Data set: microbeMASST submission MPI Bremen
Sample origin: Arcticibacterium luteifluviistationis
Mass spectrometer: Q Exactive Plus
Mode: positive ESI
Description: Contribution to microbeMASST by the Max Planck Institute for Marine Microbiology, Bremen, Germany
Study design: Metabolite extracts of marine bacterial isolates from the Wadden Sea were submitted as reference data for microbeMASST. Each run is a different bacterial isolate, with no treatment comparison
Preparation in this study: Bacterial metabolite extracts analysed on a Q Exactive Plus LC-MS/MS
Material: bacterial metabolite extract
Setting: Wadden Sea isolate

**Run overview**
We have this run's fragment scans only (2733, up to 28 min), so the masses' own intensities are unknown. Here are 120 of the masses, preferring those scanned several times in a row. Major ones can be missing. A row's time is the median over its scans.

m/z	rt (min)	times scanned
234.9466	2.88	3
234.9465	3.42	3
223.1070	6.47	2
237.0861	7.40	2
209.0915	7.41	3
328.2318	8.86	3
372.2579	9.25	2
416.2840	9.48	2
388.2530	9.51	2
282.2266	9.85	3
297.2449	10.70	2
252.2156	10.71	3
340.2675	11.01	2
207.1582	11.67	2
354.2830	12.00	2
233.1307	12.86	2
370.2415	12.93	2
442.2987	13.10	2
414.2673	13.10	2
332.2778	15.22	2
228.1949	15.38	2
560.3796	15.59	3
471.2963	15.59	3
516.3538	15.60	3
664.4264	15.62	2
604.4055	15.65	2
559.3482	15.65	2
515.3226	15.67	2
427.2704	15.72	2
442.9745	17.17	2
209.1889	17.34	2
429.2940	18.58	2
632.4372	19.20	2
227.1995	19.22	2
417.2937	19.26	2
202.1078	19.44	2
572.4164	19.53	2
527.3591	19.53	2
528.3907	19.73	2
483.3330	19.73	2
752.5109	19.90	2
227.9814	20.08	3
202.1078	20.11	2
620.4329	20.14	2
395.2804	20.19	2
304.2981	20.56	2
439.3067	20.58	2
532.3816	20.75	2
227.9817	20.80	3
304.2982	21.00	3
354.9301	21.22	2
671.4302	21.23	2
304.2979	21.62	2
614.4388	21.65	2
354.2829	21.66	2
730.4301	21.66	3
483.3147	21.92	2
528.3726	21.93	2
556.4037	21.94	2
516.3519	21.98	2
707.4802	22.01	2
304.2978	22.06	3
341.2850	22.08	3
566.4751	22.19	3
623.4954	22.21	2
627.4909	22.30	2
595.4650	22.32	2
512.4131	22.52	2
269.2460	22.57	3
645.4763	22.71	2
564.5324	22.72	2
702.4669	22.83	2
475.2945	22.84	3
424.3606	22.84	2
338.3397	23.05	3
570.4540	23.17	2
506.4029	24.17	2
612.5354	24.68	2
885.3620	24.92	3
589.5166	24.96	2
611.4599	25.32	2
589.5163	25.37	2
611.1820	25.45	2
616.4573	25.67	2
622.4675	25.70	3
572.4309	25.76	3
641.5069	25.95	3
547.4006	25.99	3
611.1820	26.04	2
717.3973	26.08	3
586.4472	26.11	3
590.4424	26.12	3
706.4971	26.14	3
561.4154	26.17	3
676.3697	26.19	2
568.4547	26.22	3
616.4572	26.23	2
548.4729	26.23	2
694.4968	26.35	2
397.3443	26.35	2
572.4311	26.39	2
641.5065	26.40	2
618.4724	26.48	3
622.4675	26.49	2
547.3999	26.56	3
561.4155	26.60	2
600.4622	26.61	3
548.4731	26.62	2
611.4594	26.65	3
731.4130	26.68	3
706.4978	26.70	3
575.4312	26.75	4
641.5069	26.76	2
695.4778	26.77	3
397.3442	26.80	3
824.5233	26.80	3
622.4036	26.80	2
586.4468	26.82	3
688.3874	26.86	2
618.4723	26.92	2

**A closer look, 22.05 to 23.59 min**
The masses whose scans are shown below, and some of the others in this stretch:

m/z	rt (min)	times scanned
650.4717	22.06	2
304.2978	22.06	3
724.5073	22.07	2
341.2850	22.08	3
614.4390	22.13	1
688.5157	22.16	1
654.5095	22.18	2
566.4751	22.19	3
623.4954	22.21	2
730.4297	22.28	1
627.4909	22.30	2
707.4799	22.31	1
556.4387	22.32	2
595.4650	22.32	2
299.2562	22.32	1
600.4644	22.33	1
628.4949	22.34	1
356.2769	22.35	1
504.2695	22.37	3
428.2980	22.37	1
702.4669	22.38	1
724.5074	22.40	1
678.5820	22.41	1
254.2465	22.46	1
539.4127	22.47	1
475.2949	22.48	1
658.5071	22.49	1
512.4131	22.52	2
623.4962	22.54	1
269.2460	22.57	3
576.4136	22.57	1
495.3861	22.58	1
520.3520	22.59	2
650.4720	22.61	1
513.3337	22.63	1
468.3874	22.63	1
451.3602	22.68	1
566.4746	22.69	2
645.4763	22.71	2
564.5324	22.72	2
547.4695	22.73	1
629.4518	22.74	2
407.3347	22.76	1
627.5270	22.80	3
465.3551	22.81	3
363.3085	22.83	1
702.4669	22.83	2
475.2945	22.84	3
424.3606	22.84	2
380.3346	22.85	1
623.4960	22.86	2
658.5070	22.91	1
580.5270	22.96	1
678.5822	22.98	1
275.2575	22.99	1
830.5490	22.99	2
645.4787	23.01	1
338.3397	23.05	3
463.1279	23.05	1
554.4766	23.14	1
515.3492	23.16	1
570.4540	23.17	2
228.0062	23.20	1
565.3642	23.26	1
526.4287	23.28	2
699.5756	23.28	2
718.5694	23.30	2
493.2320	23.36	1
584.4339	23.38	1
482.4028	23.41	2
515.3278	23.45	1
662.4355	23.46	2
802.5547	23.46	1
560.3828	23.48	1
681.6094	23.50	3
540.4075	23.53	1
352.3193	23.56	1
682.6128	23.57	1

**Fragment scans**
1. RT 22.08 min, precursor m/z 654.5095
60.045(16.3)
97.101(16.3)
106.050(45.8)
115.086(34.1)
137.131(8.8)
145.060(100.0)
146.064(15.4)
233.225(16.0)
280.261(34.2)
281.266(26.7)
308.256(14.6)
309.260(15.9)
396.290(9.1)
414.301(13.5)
[M+H]+ of C37H68N2O7; a weak lead is CCCCCC=CCCCCCCCC(=O)OC(CCCCCCCC)CCCCCCCC(=O)NCC(=O)NC(CO)C(=O)O or something close to it. (p = 0.52) Class: Carboxylic acids and derivatives. The selected precursor is its M+1 isotope peak.

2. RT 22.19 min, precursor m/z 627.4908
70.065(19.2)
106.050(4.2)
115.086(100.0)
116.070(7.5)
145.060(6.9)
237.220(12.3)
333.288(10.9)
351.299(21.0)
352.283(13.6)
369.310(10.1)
Ion C35H67N2O7+, likely [M+H]+ of C35H66N2O7; structure open. (p = 0.83). Class: Carboxylic acids and derivatives.
Peak assignments:
369.310: C21H41N2O3+
352.283: C21H38NO3+
351.299: C21H39N2O2+
333.288: C21H37N2O+
237.220: C16H29O+
145.060: C5H9N2O3+
116.070: C5H10NO2+
115.086: C5H11N2O+
106.050: C3H8NO3+
70.065: C4H8N+

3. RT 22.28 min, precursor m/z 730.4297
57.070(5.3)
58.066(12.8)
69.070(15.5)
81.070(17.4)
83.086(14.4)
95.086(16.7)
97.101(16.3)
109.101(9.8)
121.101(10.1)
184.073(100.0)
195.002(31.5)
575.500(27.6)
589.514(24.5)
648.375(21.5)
By mass alone: 121.101 C9H13+, 109.101 C8H13+, 97.101 C7H13+, 95.086 C7H11+, 83.086 C6H11+, 81.070 C6H9+, 69.070 C5H9+, 58.066 C3H8N+, 57.070 C4H9+.

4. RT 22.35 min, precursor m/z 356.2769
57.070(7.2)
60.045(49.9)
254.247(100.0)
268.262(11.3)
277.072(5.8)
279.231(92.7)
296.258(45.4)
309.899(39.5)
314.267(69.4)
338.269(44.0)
Ion C20H38NO4+, likely [M+H]+ of C20H37NO4; structure open. (p = 0.70). Class: Fatty Acyls.
Peak assignments:
338.269: C20H36NO3+ loss of H2O
296.258: C18H34NO2+ loss of C2H4O2
279.231: C18H31O2+ loss of C2H7NO2
268.262: C17H34NO+ loss of C3H4O3
254.247: C16H32NO+ loss of C4H6O3
60.045: C2H6NO+
57.070: C4H9+

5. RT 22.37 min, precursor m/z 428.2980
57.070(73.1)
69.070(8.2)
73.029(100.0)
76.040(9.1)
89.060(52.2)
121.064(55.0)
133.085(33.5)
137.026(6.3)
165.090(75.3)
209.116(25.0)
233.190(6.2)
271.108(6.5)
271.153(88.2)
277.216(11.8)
Ion C23H42NO6+, likely [M+NH4]+ of C23H38O6; structure open. (p = 0.89).
Peak assignments:
277.216: C18H29O2+ loss of C5H13NO4
271.153: C14H23O5+ loss of C9H19NO
233.190: C16H25O+ loss of C7H17NO5
209.116: C12H17O3+
165.090: C10H13O2+
121.064: C8H9O+
73.029: C3H5O2+
69.070: C5H9+
57.070: C4H9+

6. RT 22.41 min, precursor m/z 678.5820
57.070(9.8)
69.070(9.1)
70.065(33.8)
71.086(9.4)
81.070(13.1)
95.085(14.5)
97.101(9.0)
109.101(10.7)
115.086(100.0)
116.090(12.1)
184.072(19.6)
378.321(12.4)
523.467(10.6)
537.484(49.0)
[M+H]+ of C41H76N2O5; a weak lead is CCCC=CCC=CCCCCCCCC(=O)OC(CCCCCCCCCCC)CCCCCCCC(=O)NC(CCCN)C(=O)O or something close to it. The selected precursor is its M+1 isotope peak. (p = 0.52)

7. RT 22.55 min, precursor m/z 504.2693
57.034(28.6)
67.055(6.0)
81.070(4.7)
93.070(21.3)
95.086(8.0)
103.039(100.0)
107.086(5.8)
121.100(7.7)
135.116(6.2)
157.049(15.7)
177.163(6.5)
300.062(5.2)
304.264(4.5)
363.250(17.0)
Ion formula probably C24H43NO8P+. (p = 0.81). Class: Glycerophospholipids.
Peak assignments:
304.264: C20H34NO+
177.163: C13H21+
157.049: C7H9O4+
135.116: C10H15+
121.100: C9H13+
107.086: C8H11+
103.039: C4H7O3+
95.086: C7H11+
93.070: C7H9+
81.070: C6H9+
67.055: C5H7+
57.034: C3H5O+

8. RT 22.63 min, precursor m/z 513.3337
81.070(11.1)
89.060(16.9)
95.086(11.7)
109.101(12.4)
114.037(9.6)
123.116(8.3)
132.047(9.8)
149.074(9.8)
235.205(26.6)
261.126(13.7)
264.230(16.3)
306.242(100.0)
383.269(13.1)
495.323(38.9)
Ion formula probably C27H49N2O5S+. (p = 0.80).
Peak assignments:
495.323: C27H47N2O4S+ loss of H2O
383.269: C24H35N2O2+
306.242: C19H32NO2+
261.126: C11H21N2O3S+
235.205: C16H27O+
149.074: C5H13N2OS+
132.047: C5H10NOS+
123.116: C9H15+
114.037: C5H8NS+
109.101: C8H13+
95.086: C7H11+
81.070: C6H9+
Possible structures for C27H48N2O5S [M+H]+ (probability):
CCCCCCCCCCCC=C=CCC(=O)N(CCC(=O)NCCS)C(=O)C(O)C(C)(C)CO 14%
CCCCCCCCCCCC=C=CCC(=O)SCCNC(=O)CCNC(=O)C(O)C(C)(C)CO 4%
not listed 82%

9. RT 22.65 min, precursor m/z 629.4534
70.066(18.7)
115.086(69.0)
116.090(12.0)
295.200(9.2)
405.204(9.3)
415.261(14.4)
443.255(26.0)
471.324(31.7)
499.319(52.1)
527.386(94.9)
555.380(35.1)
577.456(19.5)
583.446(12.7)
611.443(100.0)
By mass alone: 115.086 C5H11N2O+, 70.066 C4H8N+. Possible markers: 70.066 (proline immonium). Formula candidates: C34H65N2O6S+, score 0.08.

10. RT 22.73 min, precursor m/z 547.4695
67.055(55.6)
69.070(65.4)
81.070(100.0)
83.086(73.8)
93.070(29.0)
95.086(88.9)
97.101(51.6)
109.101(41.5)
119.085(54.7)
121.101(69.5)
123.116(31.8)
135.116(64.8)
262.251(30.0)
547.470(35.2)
Ion formula probably C35H63O4+.
Peak assignments:
547.470: precursor
135.116: C10H15+
123.116: C9H15+
121.101: C9H13+
119.085: C9H11+
109.101: C8H13+
97.101: C7H13+
95.086: C7H11+
93.070: C7H9+
83.086: C6H11+
81.070: C6H9+
69.070: C5H9+
67.055: C5H7+

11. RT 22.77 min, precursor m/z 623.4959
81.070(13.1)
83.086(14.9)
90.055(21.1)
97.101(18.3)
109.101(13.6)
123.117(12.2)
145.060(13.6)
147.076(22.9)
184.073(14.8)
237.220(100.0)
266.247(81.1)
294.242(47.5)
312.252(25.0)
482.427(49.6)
Ion formula probably C36H67N2O6+. (p = 0.76).
Peak assignments:
312.252: C18H34NO3+
294.242: C18H32NO2+
266.247: C17H32NO+
237.220: C16H29O+
147.076: C5H11N2O3+
145.060: C5H9N2O3+
123.117: C9H15+
109.101: C8H13+
97.101: C7H13+
90.055: C3H8NO2+
83.086: C6H11+
81.070: C6H9+

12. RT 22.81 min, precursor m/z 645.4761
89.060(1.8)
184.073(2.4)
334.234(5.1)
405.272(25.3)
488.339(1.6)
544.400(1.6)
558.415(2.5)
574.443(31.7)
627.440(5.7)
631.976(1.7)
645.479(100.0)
Ion formula probably C36H66N2NaO6+. This ion alone may not settle the call. (p = 0.71).
Peak assignments:
645.479: precursor
574.443: C33H61NNaO5+ loss of C3H5NO
558.415: C34H56NO5+
544.400: C33H54NO5+
405.272: C21H38N2NaO4+
334.234: C18H33NNaO3+

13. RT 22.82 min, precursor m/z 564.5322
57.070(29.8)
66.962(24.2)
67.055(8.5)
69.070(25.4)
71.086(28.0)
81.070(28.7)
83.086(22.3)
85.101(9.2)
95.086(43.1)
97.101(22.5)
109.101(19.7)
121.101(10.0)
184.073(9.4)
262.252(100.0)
Probably Cer 36:2;O2, C36H69NO3, as [M+H]+. (p = 0.70).
Peak assignments:
262.252: C18H32N+
121.101: C9H13+
109.101: C8H13+
97.101: C7H13+
95.086: C7H11+
85.101: C6H13+
83.086: C6H11+
81.070: C6H9+
71.086: C5H11+
69.070: C5H9+
67.055: C5H7+
57.070: C4H9+

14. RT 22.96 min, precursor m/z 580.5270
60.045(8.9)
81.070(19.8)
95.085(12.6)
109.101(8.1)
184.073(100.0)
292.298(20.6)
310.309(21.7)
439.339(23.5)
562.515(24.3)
By mass alone: 109.101 C8H13+, 95.085 C7H11+, 81.070 C6H9+, 60.045 C2H6NO+.

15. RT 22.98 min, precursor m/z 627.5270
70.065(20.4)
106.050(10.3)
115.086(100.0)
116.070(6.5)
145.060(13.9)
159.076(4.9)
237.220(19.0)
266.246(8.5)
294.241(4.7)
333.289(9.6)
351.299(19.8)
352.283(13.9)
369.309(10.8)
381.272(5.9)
Ion C36H71N2O6+, likely [M+H]+ of C36H70N2O6; structure open. (p = 0.89). Class: Carboxylic acids and derivatives.
Peak assignments:
369.309: C21H41N2O3+
352.283: C21H38NO3+
351.299: C21H39N2O2+
333.289: C21H37N2O+
294.241: C18H32NO2+
266.246: C17H32NO+
237.220: C16H29O+
159.076: C6H11N2O3+
145.060: C5H9N2O3+
116.070: C5H10NO2+
115.086: C5H11N2O+
106.050: C3H8NO3+
70.065: C4H8N+

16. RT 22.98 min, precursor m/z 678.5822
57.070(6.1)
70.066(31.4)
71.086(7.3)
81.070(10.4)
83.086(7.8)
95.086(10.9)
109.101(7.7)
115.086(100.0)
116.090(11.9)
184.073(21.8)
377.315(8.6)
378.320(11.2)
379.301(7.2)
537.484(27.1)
[M+H]+ of C41H76N2O5; a weak lead is CCCC=CCC=CCCCCCCCC(=O)OC(CCCCCCCCCCC)CCCCCCCC(=O)NC(CCCN)C(=O)O or something close to it. The selected precursor is its M+1 isotope peak. (p = 0.52)

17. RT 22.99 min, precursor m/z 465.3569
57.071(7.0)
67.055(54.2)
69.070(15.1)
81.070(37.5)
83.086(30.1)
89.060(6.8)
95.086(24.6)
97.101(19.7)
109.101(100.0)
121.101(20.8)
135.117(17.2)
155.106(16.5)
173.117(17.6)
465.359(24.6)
By mass alone: 173.117 C9H17O3+, 155.106 C9H15O2+, 135.117 C10H15+, 121.101 C9H13+, 109.101 C8H13+, 97.101 C7H13+, 95.086 C7H11+, 89.060 C4H9O2+, 83.086 C6H11+, 69.070 C5H9+.

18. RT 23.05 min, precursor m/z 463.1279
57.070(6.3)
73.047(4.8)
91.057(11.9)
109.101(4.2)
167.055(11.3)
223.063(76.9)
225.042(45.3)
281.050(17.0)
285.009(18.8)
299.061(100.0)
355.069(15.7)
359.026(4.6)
By mass alone: 57.070 C4H9+. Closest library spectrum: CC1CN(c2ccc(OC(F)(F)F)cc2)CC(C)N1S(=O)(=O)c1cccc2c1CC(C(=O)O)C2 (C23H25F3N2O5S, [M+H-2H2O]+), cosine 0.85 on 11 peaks; too weak to name it.

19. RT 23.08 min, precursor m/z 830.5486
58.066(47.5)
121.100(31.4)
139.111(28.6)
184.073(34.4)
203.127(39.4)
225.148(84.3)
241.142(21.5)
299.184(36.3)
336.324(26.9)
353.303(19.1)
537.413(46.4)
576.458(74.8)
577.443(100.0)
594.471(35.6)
By mass alone: 121.100 C9H13+, 58.066 C3H8N+.

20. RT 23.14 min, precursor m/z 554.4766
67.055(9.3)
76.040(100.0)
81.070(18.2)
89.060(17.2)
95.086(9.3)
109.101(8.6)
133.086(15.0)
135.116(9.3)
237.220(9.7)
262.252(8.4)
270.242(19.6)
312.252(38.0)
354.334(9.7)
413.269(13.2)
Ion C33H64NO5+, likely [M+H]+ of C33H63NO5; structure open. (p = 0.97). Class: Carboxylic acids and derivatives.
Peak assignments:
312.252: C18H34NO3+
270.242: C16H32NO2+
262.252: C18H32N+
237.220: C16H29O+
135.116: C10H15+
109.101: C8H13+
95.086: C7H11+
81.070: C6H9+
76.040: C2H6NO2+
67.055: C5H7+
Possible structures for C33H63NO5 [M+H]+ (probability):
Topostin B-553, CCCCCCCCCCCCCC(CC(=O)NCC(=O)O)OC(=O)CCCCCCCCCCCC(C)C 14%
CC(C)CCCCCCCCCCCC(=O)OC(CCCCCCCCCCC(C)C)CC(=O)NCC(=O)O 9%
not listed 77%

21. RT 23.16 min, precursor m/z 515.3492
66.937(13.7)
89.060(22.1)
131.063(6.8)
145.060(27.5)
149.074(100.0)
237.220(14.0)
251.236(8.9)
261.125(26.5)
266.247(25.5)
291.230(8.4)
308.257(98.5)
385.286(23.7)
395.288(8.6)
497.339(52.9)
Ion C27H51N2O5S+, likely [M+H]+ of C27H50N2O5S; structure open. A better scan would help confirm this. (p = 0.79).
Peak assignments:
497.339: C27H49N2O4S+ loss of H2O
385.286: C24H37N2O2+
308.257: C19H34NO2+
266.247: C17H32NO+
251.236: C17H31O+
149.074: C5H13N2OS+
145.060: C5H9N2O3+
131.063: C5H11N2S+
Possible structures for C27H50N2O5S [M+H]+ (probability):
CCCCCCC=CCCCCCCCC(=O)SCCNC(=O)CCNC(=O)C(O)C(C)(C)CO (in silico) 12%
not listed 88%

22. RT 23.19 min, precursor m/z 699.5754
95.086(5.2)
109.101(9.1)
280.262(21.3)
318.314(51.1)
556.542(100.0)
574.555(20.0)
By mass alone: 109.101 C8H13+, 95.086 C7H11+. Formula candidates: C40H80N2O5P+, score 0.27.

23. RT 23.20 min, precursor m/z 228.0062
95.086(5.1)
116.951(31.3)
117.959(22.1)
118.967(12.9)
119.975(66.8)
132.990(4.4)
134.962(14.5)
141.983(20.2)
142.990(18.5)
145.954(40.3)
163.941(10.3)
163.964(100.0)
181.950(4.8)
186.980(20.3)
Reads as inorganic or metal-containing ion. (p = 0.80)

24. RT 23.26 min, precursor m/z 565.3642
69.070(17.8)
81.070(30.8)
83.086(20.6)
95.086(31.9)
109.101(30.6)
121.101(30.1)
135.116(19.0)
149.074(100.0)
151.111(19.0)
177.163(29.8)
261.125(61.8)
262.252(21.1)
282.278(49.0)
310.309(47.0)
Ion formula probably C31H53N2O5S+. (p = 0.68).
Peak assignments:
310.309: C20H40NO+
282.278: C18H36NO+
262.252: C18H32N+
177.163: C13H21+
151.111: C10H15O+
149.074: C5H13N2OS+
135.116: C10H15+
121.101: C9H13+
109.101: C8H13+
95.086: C7H11+
83.086: C6H11+
81.070: C6H9+
69.070: C5H9+

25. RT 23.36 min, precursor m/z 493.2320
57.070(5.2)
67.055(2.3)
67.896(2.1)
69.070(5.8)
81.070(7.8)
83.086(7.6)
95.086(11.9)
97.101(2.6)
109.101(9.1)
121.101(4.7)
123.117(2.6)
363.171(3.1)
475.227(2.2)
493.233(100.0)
By mass alone: 123.117 C9H15+, 121.101 C9H13+, 109.101 C8H13+, 97.101 C7H13+, 95.086 C7H11+, 83.086 C6H11+, 81.070 C6H9+, 69.070 C5H9+, 67.055 C5H7+. Formula candidates: C26H38O7P+, score 0.25.

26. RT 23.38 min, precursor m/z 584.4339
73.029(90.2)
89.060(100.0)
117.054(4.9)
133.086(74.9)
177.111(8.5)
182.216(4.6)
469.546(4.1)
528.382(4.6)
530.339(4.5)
Ion formula C29H62NO10+; adduct and structure open. (p = 0.94).
Peak assignments:
177.111: C8H17O4+
133.086: C6H13O3+
117.054: C5H9O3+
89.060: C4H9O2+
73.029: C3H5O2+

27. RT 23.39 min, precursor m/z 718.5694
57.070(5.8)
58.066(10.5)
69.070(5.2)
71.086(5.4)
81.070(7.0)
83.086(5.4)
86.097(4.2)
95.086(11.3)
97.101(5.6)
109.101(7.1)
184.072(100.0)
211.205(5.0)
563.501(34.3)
[M+H]+ of PC O-32:1, C40H80NO7P (rule-based lipid annotation).
Peak assignments:
563.501: C36H67O4+
211.205: C14H27O+
184.072: C5H15NO4P+
109.101: C8H13+
97.101: C7H13+
95.086: C7H11+
86.097: C5H12N+
83.086: C6H11+
81.070: C6H9+
71.086: C5H11+
69.070: C5H9+
58.066: C3H8N+
57.070: C4H9+

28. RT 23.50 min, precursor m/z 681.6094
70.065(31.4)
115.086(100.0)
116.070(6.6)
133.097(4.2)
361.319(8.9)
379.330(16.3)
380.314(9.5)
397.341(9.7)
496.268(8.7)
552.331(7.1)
Ion C41H81N2O5+, likely [M+H]+ of C41H80N2O5; structure open. (p = 1.00). Class: Carboxylic acids and derivatives.
Peak assignments:
397.341: C23H45N2O3+
380.314: C23H42NO3+
379.330: C23H43N2O2+
361.319: C23H41N2O+
133.097: C5H13N2O2+
116.070: C5H10NO2+
115.086: C5H11N2O+
70.065: C4H8N+
Possible structures for C41H80N2O5 [M+H]+ (probability):
CCCCCCCCCCCCCCCCCC(=O)OC(CCCCCCCCCCCCCCC)CC(=O)NC(CCCN)C(=O)O 43%
CCCCCCCCCCCCCCCCCC(=O)OC(CCCCCCCCC)CCCCCCCC(=O)NC(CCCN)C(=O)O 6%
not listed 51%

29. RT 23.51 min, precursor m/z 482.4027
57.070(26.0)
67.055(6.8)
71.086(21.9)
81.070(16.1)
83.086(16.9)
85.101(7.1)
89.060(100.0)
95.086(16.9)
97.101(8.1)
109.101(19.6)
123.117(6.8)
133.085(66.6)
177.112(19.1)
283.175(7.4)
Ion C25H56NO7+, likely [M+NH4]+ of C25H52O7; structure open. (p = 0.94). Class: Organooxygen compounds.
Peak assignments:
283.175: C12H27O7+ loss of C13H29N
123.117: C9H15+
109.101: C8H13+
97.101: C7H13+
95.086: C7H11+
85.101: C6H13+
83.086: C6H11+
81.070: C6H9+
71.086: C5H11+
67.055: C5H7+
57.070: C4H9+

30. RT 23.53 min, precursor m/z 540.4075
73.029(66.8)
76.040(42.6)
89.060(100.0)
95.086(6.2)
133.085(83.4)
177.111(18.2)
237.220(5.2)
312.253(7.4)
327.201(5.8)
Ion formula C27H58NO9+; adduct and structure open. (p = 0.98).
Peak assignments:
327.201: C14H31O8+
177.111: C8H17O4+
133.085: C6H13O3+
95.086: C7H11+
89.060: C4H9O2+
73.029: C3H5O2+

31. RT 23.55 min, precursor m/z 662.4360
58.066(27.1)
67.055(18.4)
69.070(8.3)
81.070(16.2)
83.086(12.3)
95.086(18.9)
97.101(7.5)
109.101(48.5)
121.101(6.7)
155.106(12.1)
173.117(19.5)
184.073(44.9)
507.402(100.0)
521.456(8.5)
Ion C34H65NO9P+, likely [M+H]+ of C34H64NO9P; structure open. (p = 0.93). Class: Glycerophospholipids.
Peak assignments:
521.456: C33H61O4+ loss of CH4NO5P
507.402: C31H55O5+ loss of C3H10NO4P
184.073: C5H15NO4P+
173.117: C9H17O3+
155.106: C9H15O2+
121.101: C9H13+
109.101: C8H13+
97.101: C7H13+
95.086: C7H11+
83.086: C6H11+
81.070: C6H9+
69.070: C5H9+
67.055: C5H7+
58.066: C3H8N+

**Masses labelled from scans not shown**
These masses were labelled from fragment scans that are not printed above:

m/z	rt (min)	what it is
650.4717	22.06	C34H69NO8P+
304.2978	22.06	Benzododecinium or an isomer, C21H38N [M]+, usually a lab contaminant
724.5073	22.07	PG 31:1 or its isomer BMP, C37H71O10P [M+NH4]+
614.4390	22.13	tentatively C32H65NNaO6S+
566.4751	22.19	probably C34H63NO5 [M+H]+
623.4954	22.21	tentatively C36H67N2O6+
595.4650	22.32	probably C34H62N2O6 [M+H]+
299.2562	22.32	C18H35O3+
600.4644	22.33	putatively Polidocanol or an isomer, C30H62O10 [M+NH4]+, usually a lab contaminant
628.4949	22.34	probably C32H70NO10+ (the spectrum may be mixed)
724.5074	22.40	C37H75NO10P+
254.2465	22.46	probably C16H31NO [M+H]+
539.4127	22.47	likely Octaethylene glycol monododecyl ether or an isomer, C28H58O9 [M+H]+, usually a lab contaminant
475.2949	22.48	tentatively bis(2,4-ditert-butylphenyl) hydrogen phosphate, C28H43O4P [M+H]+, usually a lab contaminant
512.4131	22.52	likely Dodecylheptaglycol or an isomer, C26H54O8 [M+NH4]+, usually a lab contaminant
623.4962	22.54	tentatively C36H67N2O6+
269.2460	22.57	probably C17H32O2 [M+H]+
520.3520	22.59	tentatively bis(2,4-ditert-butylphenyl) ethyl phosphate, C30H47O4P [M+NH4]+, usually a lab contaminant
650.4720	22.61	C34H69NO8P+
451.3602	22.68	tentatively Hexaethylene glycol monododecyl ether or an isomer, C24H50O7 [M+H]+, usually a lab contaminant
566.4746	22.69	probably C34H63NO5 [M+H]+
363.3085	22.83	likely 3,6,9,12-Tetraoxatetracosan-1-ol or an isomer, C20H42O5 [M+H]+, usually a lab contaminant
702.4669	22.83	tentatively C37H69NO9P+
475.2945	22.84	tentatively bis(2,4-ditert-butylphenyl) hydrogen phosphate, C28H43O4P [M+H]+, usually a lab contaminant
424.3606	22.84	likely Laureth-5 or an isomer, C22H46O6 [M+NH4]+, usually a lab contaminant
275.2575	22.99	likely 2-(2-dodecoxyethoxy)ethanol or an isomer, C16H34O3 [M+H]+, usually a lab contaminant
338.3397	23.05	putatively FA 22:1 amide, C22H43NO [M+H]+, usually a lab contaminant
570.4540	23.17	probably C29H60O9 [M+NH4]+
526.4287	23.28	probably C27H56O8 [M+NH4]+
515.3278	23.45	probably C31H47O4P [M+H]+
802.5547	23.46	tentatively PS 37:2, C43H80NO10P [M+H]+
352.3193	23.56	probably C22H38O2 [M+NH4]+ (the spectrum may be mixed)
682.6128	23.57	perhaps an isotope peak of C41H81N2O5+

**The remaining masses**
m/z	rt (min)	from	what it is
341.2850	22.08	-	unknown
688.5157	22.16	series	probably an ethoxylated polymer, one of a series 44.026 Da apart in neutral mass
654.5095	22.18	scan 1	perhaps an isotope peak of C37H69N2O7+
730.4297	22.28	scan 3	unknown
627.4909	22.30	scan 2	probably C35H66N2O7 [M+H]+
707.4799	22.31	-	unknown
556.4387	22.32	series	probably an ethoxylated polymer, one of a series 44.026 Da apart in neutral mass
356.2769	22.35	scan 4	probably C20H37NO4 [M+H]+
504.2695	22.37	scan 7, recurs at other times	tentatively C24H43NO8P+ (perhaps background, or a peak's tail)
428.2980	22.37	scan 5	probably C23H38O6 [M+NH4]+
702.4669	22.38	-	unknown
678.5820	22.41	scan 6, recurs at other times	perhaps an isotope peak of C41H77N2O5+ (perhaps background, or a peak's tail)
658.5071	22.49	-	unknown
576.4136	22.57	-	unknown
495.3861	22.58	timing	probably [M+H]+ of the molecule that gives 512.4131 (likely Dodecylheptaglycol or an isomer), usually a lab contaminant
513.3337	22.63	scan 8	tentatively C27H49N2O5S+
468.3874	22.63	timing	probably [M+NH4]+ of the molecule that gives 451.3602 (tentatively Hexaethylene glycol monododecyl ether or an isomer), usually a lab contaminant
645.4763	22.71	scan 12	tentatively C36H66N2NaO6+
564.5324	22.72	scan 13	likely Cer 36:2;O2, C36H69NO3 [M+H]+
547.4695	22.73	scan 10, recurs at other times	tentatively C35H63O4+ (perhaps background, or a peak's tail)
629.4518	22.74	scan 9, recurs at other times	unknown (perhaps background, or a peak's tail)
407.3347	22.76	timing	probably [M+H]+ of the molecule that gives 424.3606 (likely Laureth-5 or an isomer), usually a lab contaminant
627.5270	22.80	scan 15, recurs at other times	probably C36H70N2O6 [M+H]+ (perhaps background, or a peak's tail)
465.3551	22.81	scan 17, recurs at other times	unknown (perhaps background, or a peak's tail)
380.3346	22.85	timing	probably [M+NH4]+ of the molecule that gives 363.3085 (likely 3,6,9,12-Tetraoxatetracosan-1-ol or an isomer), usually a lab contaminant
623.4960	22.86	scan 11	tentatively C36H67N2O6+
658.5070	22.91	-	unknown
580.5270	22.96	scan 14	unknown
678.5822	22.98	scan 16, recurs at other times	perhaps an isotope peak of C41H77N2O5+ (perhaps background, or a peak's tail)
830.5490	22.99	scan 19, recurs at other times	unknown (perhaps background, or a peak's tail)
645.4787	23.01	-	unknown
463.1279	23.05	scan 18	unknown
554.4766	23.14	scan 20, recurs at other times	probably C33H63NO5 [M+H]+ (perhaps background, or a peak's tail)
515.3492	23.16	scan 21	probably C27H50N2O5S [M+H]+
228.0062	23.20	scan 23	probably an inorganic or metal-containing ion
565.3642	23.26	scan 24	tentatively C31H53N2O5S+
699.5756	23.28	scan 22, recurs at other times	unknown (perhaps background, or a peak's tail)
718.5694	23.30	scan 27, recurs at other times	PC O-32:1, C40H80NO7P [M+H]+ (perhaps background, or a peak's tail)
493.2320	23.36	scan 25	unknown
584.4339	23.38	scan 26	C29H62NO10+
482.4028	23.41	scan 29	probably C25H52O7 [M+NH4]+
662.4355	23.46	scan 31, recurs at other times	probably C34H64NO9P [M+H]+ (perhaps background, or a peak's tail)
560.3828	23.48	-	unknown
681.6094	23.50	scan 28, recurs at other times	probably C41H80N2O5 [M+H]+ (perhaps background, or a peak's tail)
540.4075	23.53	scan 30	C27H58NO9+

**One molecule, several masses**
- At 22.52 min, 2 masses probably come from one molecule, likely Dodecylheptaglycol or an isomer (C26H54O8), usually a lab contaminant: 512.4131 [M+NH4]+ and 495.3861 [M+H]+.
- At 22.68 min, 2 masses probably come from one molecule, tentatively Hexaethylene glycol monododecyl ether or an isomer (C24H50O7), usually a lab contaminant: 451.3602 [M+H]+ and 468.3874 [M+NH4]+.
- At 22.83 min, 2 masses probably come from one molecule, likely 3,6,9,12-Tetraoxatetracosan-1-ol or an isomer (C20H42O5), usually a lab contaminant: 363.3085 [M+H]+ and 380.3346 [M+NH4]+.
- At 22.84 min, 2 masses probably come from one molecule, likely Laureth-5 or an isomer (C22H46O6), usually a lab contaminant: 424.3606 [M+NH4]+ and 407.3347 [M+H]+.